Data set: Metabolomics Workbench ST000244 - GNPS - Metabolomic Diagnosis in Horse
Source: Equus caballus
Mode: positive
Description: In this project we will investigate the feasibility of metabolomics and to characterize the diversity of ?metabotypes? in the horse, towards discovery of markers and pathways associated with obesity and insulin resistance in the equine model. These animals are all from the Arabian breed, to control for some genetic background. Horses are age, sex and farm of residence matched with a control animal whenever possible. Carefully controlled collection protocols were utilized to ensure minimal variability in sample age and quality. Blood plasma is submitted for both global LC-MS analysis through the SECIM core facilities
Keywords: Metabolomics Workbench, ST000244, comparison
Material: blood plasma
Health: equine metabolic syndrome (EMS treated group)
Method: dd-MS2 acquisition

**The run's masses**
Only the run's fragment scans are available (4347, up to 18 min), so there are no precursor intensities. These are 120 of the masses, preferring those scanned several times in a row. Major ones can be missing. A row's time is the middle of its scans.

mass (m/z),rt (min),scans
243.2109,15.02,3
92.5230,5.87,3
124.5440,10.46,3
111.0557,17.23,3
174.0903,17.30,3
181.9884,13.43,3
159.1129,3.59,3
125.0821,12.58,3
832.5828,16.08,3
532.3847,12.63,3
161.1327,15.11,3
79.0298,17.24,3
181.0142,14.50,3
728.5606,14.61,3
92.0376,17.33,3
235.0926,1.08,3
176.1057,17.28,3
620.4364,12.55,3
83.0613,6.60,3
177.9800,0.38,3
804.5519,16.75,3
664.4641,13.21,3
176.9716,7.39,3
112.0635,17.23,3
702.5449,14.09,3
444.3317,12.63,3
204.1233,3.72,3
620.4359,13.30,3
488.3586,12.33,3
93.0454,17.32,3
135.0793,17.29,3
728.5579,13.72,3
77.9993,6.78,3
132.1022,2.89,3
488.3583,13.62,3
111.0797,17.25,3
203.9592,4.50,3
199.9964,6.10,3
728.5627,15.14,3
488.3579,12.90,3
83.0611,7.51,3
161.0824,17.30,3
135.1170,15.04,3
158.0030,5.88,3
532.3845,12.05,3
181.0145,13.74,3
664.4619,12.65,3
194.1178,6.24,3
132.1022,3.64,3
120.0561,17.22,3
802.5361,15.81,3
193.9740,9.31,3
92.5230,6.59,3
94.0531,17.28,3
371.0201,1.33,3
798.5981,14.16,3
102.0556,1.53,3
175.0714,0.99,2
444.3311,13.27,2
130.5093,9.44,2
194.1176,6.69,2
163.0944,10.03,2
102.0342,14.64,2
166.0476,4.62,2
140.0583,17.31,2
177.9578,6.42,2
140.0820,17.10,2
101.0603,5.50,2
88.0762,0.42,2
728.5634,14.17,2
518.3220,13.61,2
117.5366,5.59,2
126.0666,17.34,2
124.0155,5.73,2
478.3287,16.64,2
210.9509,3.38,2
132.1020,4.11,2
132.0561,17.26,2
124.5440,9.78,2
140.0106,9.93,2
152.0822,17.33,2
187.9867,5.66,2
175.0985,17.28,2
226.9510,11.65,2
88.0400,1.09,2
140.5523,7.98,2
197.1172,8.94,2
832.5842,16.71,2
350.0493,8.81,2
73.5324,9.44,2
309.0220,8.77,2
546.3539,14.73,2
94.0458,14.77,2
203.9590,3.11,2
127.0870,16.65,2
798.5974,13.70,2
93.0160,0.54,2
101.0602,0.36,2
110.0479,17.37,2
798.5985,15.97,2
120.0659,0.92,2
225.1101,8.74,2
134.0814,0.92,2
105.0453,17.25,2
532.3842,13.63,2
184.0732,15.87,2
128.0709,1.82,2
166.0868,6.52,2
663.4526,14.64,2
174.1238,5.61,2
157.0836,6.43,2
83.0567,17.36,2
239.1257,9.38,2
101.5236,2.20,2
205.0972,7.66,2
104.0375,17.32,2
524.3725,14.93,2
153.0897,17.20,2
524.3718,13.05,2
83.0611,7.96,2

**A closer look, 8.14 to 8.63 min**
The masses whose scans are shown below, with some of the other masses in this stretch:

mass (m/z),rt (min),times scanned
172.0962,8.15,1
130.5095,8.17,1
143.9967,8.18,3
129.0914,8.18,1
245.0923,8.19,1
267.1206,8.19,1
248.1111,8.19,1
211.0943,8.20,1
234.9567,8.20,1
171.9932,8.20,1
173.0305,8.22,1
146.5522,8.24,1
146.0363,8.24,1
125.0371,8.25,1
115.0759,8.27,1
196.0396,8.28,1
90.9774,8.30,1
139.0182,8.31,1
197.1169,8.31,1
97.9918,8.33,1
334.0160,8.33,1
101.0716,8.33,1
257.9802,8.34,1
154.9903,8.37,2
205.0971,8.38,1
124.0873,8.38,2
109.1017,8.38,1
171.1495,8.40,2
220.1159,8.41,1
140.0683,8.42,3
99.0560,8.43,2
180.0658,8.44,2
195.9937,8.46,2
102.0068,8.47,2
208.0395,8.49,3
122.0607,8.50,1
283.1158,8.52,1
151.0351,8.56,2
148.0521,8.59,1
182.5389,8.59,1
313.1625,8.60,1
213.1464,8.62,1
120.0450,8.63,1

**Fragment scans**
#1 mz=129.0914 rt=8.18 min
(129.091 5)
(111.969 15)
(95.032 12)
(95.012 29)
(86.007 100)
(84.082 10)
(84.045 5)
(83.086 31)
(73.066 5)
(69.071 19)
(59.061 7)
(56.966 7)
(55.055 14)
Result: Neutral losses: CH2O2 to 83.086, C2H4O2 to 69.071. Small ions: 84.082 C5H10N+, 83.086 C6H11+, 73.066 C4H9O+, 69.071 C5H9+, 59.061 C2H7N2+, 55.055 C4H7+.

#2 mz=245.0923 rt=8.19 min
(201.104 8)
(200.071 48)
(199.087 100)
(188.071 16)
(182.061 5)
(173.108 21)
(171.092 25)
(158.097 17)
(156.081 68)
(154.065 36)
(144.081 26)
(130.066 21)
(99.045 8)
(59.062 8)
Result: Likely formula C13H12N2O3 ([M+H]+, ion C13H13N2O3+).
Candidates for C13H12N2O3 [M+H]+, with the chance of each:
O=Cn1c2c(c3ccccc31)CC(C(=O)O)NC2, p=28%
4-(1H-indol-3-yl)-5-oxopyrrolidine-2-carboxylic acid, O=C(O)C1CC(c2c[nH]c3ccccc23)C(=O)N1, p=9%
O=C1Cc2[nH]c3ccccc3c2CC(C(=O)O)N1, p=5%
other, p=58%
Assigned peaks:
59.062 C2H7N2+
99.045 C5H7O2+
130.066 C9H8N+
144.081 C10H10N+
154.065 C11H8N+
156.081 C11H10N+
158.097 C11H12N+
171.092 C11H11N2+
173.108 C11H13N2+
182.061 C12H8NO+
188.071 C11H10NO2+
199.087 C12H11N2O+
200.071 C12H10NO2+
201.104 C12H13N2O+

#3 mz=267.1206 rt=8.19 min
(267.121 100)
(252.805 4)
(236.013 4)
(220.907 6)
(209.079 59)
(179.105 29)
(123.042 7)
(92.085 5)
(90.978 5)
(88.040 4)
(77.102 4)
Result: Likely formula C12H20O5 ([M+Na]+, ion C12H20NaO5+).
Assigned peaks:
123.042 C5H8NaO2+
179.105 C9H16NaO2+
209.079 C9H14NaO4+
267.121 C12H20NaO5+ precursor

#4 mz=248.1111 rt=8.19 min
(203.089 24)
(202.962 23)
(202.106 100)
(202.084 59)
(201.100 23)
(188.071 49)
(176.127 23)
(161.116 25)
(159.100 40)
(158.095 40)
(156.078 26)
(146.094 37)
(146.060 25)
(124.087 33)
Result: Neutral losses: CH2O2 to 202.106.

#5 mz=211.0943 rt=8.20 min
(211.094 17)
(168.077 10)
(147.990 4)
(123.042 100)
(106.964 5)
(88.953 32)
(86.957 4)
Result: Likely formula C9H16O4 ([M+Na]+, ion C9H16NaO4+).
Assigned peaks:
123.042 C5H8NaO2+
211.094 C9H16NaO4+ precursor

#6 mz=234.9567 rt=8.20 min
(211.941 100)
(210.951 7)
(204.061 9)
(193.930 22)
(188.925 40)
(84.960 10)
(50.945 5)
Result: Reads as inorganic or metal-containing ion.

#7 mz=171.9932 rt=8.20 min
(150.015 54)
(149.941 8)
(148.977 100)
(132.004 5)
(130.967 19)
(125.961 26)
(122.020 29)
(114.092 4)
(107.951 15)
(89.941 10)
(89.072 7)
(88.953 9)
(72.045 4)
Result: Reads as inorganic or metal-containing ion.

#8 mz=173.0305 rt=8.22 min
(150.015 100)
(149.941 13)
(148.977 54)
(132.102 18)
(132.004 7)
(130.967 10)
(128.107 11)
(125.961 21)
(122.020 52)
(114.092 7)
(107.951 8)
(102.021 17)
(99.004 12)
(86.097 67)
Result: Reads as inorganic or metal-containing ion. A better scan would help confirm this.

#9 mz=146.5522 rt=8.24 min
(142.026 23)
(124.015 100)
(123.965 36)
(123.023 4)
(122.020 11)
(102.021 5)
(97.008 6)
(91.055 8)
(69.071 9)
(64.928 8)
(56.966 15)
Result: No confident match or formula.

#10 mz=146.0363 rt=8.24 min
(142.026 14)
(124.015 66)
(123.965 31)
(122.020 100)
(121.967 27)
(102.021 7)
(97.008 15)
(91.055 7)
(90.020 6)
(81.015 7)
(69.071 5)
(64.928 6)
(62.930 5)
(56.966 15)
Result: Small ions: 91.055 C7H7+, 69.071 C5H9+.

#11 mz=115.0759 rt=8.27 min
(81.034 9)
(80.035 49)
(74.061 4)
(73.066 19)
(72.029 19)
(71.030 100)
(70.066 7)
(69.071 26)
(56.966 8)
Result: Likely formula C6H10O2 ([M+H]+, ion C6H11O2+). Much of the strong signal is not assigned to this ion.

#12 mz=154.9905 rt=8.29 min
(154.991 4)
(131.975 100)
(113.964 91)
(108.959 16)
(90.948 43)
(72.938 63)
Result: Reads as inorganic or metal-containing ion.

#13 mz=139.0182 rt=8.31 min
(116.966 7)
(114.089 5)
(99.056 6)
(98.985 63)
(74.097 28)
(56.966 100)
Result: Reads as inorganic or metal-containing ion.

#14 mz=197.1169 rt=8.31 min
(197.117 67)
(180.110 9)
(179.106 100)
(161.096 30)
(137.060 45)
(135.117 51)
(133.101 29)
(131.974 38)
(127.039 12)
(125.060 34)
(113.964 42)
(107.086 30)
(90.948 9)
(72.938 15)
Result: Tentatively Loliolide, CC1(C)CC(O)CC2(C)OC(=O)C=C12 (C11H16O3, [M+H]+).
Candidates for C11H16O3 [M+H]+, with the chance of each:
Loliolide, CC1(C)CC(O)CC2(C)OC(=O)C=C12, p=58%
9-ethyl-9-hydroxy-4-oxatricyclo[5.2.1.02,6]decan-3-one, CCC1(O)CC2CC1C1C(=O)OCC21, p=6%
9-ethyl-8-hydroxy-4-oxatricyclo[5.2.1.02,6]decan-3-one, CCC1C(O)C2CC1C1C(=O)OCC21, p=5%
8-ethyl-9-hydroxy-4-oxatricyclo[5.2.1.02,6]decan-3-one, CCC1C(O)C2CC1C1COC(=O)C21, p=5%
8-hydroxy-5,5-dimethyl-4-oxatricyclo[5.2.1.02,6]decan-3-one, CC1(C)OC(=O)C2C3CC(O)C(C3)C21, p=5%
other, p=21%
Assigned peaks:
107.086 C8H11+
125.060 C7H9O2+
127.039 C6H7O3+
133.101 C10H13+
135.117 C10H15+
137.060 C8H9O2+
161.096 C11H13O+
179.106 C11H15O2+
197.117 C11H17O3+ precursor

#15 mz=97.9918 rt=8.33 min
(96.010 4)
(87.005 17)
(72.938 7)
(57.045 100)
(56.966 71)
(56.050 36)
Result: Unknown.

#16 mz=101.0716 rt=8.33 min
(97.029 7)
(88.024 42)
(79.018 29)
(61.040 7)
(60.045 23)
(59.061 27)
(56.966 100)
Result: Best ion formula, uncertain: C4H9N2O+. This spectrum alone may not be enough to confirm it. Much of the strong signal is not assigned to this ion.

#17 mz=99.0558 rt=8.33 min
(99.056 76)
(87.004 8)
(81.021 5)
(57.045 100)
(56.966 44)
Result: Likely formula C4H6N2O ([M+H]+, ion C4H7N2O+).
Candidates for C4H6N2O [M+H]+, with the chance of each:
3,5-dimethyl-1,2,4-oxadiazole, Cc1noc(C)n1, p=12%
other, p=88%
Assigned peaks:
57.045 C2H5N2+
99.056 C4H7N2O+ precursor

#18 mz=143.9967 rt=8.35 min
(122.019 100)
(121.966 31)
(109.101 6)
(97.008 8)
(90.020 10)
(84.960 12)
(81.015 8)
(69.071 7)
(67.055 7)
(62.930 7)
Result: Unknown.

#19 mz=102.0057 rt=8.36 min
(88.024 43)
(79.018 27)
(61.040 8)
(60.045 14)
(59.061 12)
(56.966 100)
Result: No confident match or formula.

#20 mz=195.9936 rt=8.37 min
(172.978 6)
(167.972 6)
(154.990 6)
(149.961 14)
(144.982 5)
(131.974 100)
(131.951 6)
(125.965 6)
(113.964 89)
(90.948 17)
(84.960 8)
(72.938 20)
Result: Reads as inorganic or metal-containing ion.

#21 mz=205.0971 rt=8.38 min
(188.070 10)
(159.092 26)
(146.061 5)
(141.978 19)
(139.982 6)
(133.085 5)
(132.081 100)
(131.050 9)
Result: Likely formula C11H12N2O2 ([M+H]+, ion C11H13N2O2+). Likely class: Carboxylic acids and derivatives.
Candidates for C11H12N2O2 [M+H]+, with the chance of each:
N#CCNC(Cc1ccccc1)C(=O)O (in silico), p=17%
other, p=83%
Assigned peaks:
131.050 C9H7O+
132.081 C9H10N+
146.061 C9H8NO+
159.092 C10H11N2+
188.070 C11H10NO2+

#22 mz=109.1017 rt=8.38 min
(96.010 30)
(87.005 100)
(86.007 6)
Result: Best ion formula, uncertain: C8H13+. This spectrum alone may not be enough to confirm it. Much of the strong signal is not assigned to this ion.

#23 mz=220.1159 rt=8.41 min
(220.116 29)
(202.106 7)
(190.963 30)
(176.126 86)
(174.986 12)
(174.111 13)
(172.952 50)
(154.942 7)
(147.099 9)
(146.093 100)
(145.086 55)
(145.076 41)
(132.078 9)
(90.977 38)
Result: Neutral losses: CO2 to 176.126, CH2O2 to 174.111.

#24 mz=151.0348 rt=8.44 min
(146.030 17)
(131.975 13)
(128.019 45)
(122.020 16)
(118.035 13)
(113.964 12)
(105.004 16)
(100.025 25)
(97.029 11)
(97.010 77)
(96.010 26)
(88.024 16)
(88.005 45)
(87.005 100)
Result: Likely magnesium adduct ion: MgC5H7N2O2+.

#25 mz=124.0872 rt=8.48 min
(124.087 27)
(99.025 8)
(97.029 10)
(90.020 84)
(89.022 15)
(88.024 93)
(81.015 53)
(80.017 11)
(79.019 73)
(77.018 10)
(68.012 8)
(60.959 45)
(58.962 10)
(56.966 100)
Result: Best ion formula, uncertain: C6H10N3+. A better scan would help confirm this. Much of the strong signal is not assigned to this ion.

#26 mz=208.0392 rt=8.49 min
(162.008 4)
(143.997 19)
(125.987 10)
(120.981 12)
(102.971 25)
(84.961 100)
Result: Likely calcium adduct ion: CaC7H10N3O2+.

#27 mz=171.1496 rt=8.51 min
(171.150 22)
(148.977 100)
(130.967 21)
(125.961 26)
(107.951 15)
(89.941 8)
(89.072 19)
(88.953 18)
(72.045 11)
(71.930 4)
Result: Best ion formula, uncertain: C9H19N2O+. Much of the strong signal is not assigned to this ion.

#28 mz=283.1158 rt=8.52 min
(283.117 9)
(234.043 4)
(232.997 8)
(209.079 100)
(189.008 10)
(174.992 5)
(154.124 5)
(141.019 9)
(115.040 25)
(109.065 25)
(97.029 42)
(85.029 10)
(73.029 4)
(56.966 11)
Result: Likely formula C12H20O6 ([M+Na]+, ion C12H20NaO6+).
Candidates for C12H20O6 [M+Na]+, with the chance of each:
1,2,3-tripropanoylglycerol, CCC(=O)OCC(COC(=O)CC)OC(=O)CC, p=45%
1-[2,3-bis(2-oxopropoxy)propoxy]propan-2-one, CC(=O)COCC(COCC(C)=O)OCC(C)=O, p=4%
other, p=51%
Assigned peaks:
73.029 C3H5O2+
85.029 C4H5O2+
97.029 C5H5O2+
109.065 C7H9O+
115.040 C5H7O3+
141.019 C6H5O4+
209.079 C9H14NaO4+
283.117 C12H20NaO6+ precursor

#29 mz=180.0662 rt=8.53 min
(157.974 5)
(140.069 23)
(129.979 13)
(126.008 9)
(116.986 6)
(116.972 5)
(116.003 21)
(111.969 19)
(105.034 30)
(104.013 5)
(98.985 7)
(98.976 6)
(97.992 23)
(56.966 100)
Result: Best ion formula, uncertain: C9H10NO3+. Much of the strong signal is not assigned to this ion.

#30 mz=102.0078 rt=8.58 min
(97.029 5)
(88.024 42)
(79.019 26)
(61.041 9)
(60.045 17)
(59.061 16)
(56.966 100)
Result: Small ions: 79.019 C5H3O+.

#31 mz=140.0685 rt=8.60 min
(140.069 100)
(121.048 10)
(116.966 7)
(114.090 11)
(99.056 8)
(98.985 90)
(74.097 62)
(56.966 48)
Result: Small ions: 99.056 C4H7N2O+.

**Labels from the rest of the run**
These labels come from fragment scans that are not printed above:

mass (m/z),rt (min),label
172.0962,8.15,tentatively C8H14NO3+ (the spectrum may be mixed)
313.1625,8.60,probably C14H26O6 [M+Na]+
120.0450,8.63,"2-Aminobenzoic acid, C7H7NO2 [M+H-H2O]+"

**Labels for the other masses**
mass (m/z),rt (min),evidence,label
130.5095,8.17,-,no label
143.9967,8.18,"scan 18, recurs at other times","no label (perhaps background, or a peak's tail)"
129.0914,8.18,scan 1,no label
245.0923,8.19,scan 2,probably C13H12N2O3 [M+H]+
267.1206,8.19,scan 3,probably C12H20O5 [M+Na]+
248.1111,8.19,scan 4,no label
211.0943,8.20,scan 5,probably C9H16O4 [M+Na]+
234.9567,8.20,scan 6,probably an inorganic or metal-containing ion
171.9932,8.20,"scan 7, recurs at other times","probably an inorganic or metal-containing ion (perhaps background, or a peak's tail)"
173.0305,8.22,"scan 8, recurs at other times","probably an inorganic or metal-containing ion (perhaps background, or a peak's tail)"
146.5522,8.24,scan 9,no label
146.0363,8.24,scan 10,no label
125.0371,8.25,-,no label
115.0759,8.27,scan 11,probably C6H10O2 [M+H]+ (the spectrum may be mixed)
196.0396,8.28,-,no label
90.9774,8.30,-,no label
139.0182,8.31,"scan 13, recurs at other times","probably an inorganic or metal-containing ion (perhaps background, or a peak's tail)"
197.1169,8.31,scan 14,"tentatively Loliolide, C11H16O3 [M+H]+"
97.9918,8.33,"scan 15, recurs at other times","no label (perhaps background, or a peak's tail)"
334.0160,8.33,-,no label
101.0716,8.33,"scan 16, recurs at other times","tentatively C4H9N2O+ (the spectrum may be mixed) (perhaps background, or a peak's tail)"
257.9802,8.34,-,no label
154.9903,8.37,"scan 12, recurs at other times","probably an inorganic or metal-containing ion (perhaps background, or a peak's tail)"
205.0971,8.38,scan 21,probably C11H12N2O2 [M+H]+
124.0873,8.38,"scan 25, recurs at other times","tentatively C6H10N3+ (the spectrum may be mixed) (perhaps background, or a peak's tail)"
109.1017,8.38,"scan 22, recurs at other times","tentatively C8H13+ (the spectrum may be mixed) (perhaps background, or a peak's tail)"
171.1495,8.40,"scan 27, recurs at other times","tentatively C9H19N2O+ (the spectrum may be mixed) (perhaps background, or a peak's tail)"
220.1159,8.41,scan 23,no label
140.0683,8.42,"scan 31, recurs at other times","no label (perhaps background, or a peak's tail)"
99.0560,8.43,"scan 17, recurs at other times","probably C4H6N2O [M+H]+ (perhaps background, or a peak's tail)"
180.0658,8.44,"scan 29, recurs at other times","tentatively C9H10NO3+ (the spectrum may be mixed) (perhaps background, or a peak's tail)"
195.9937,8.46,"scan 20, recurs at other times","probably an inorganic or metal-containing ion (perhaps background, or a peak's tail)"
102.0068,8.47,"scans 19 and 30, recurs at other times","no label (perhaps background, or a peak's tail)"
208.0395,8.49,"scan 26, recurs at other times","probably a calcium adduct ion (perhaps background, or a peak's tail)"
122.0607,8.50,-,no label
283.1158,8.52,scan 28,probably C12H20O6 [M+Na]+
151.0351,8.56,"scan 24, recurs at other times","probably a magnesium adduct ion (perhaps background, or a peak's tail)"
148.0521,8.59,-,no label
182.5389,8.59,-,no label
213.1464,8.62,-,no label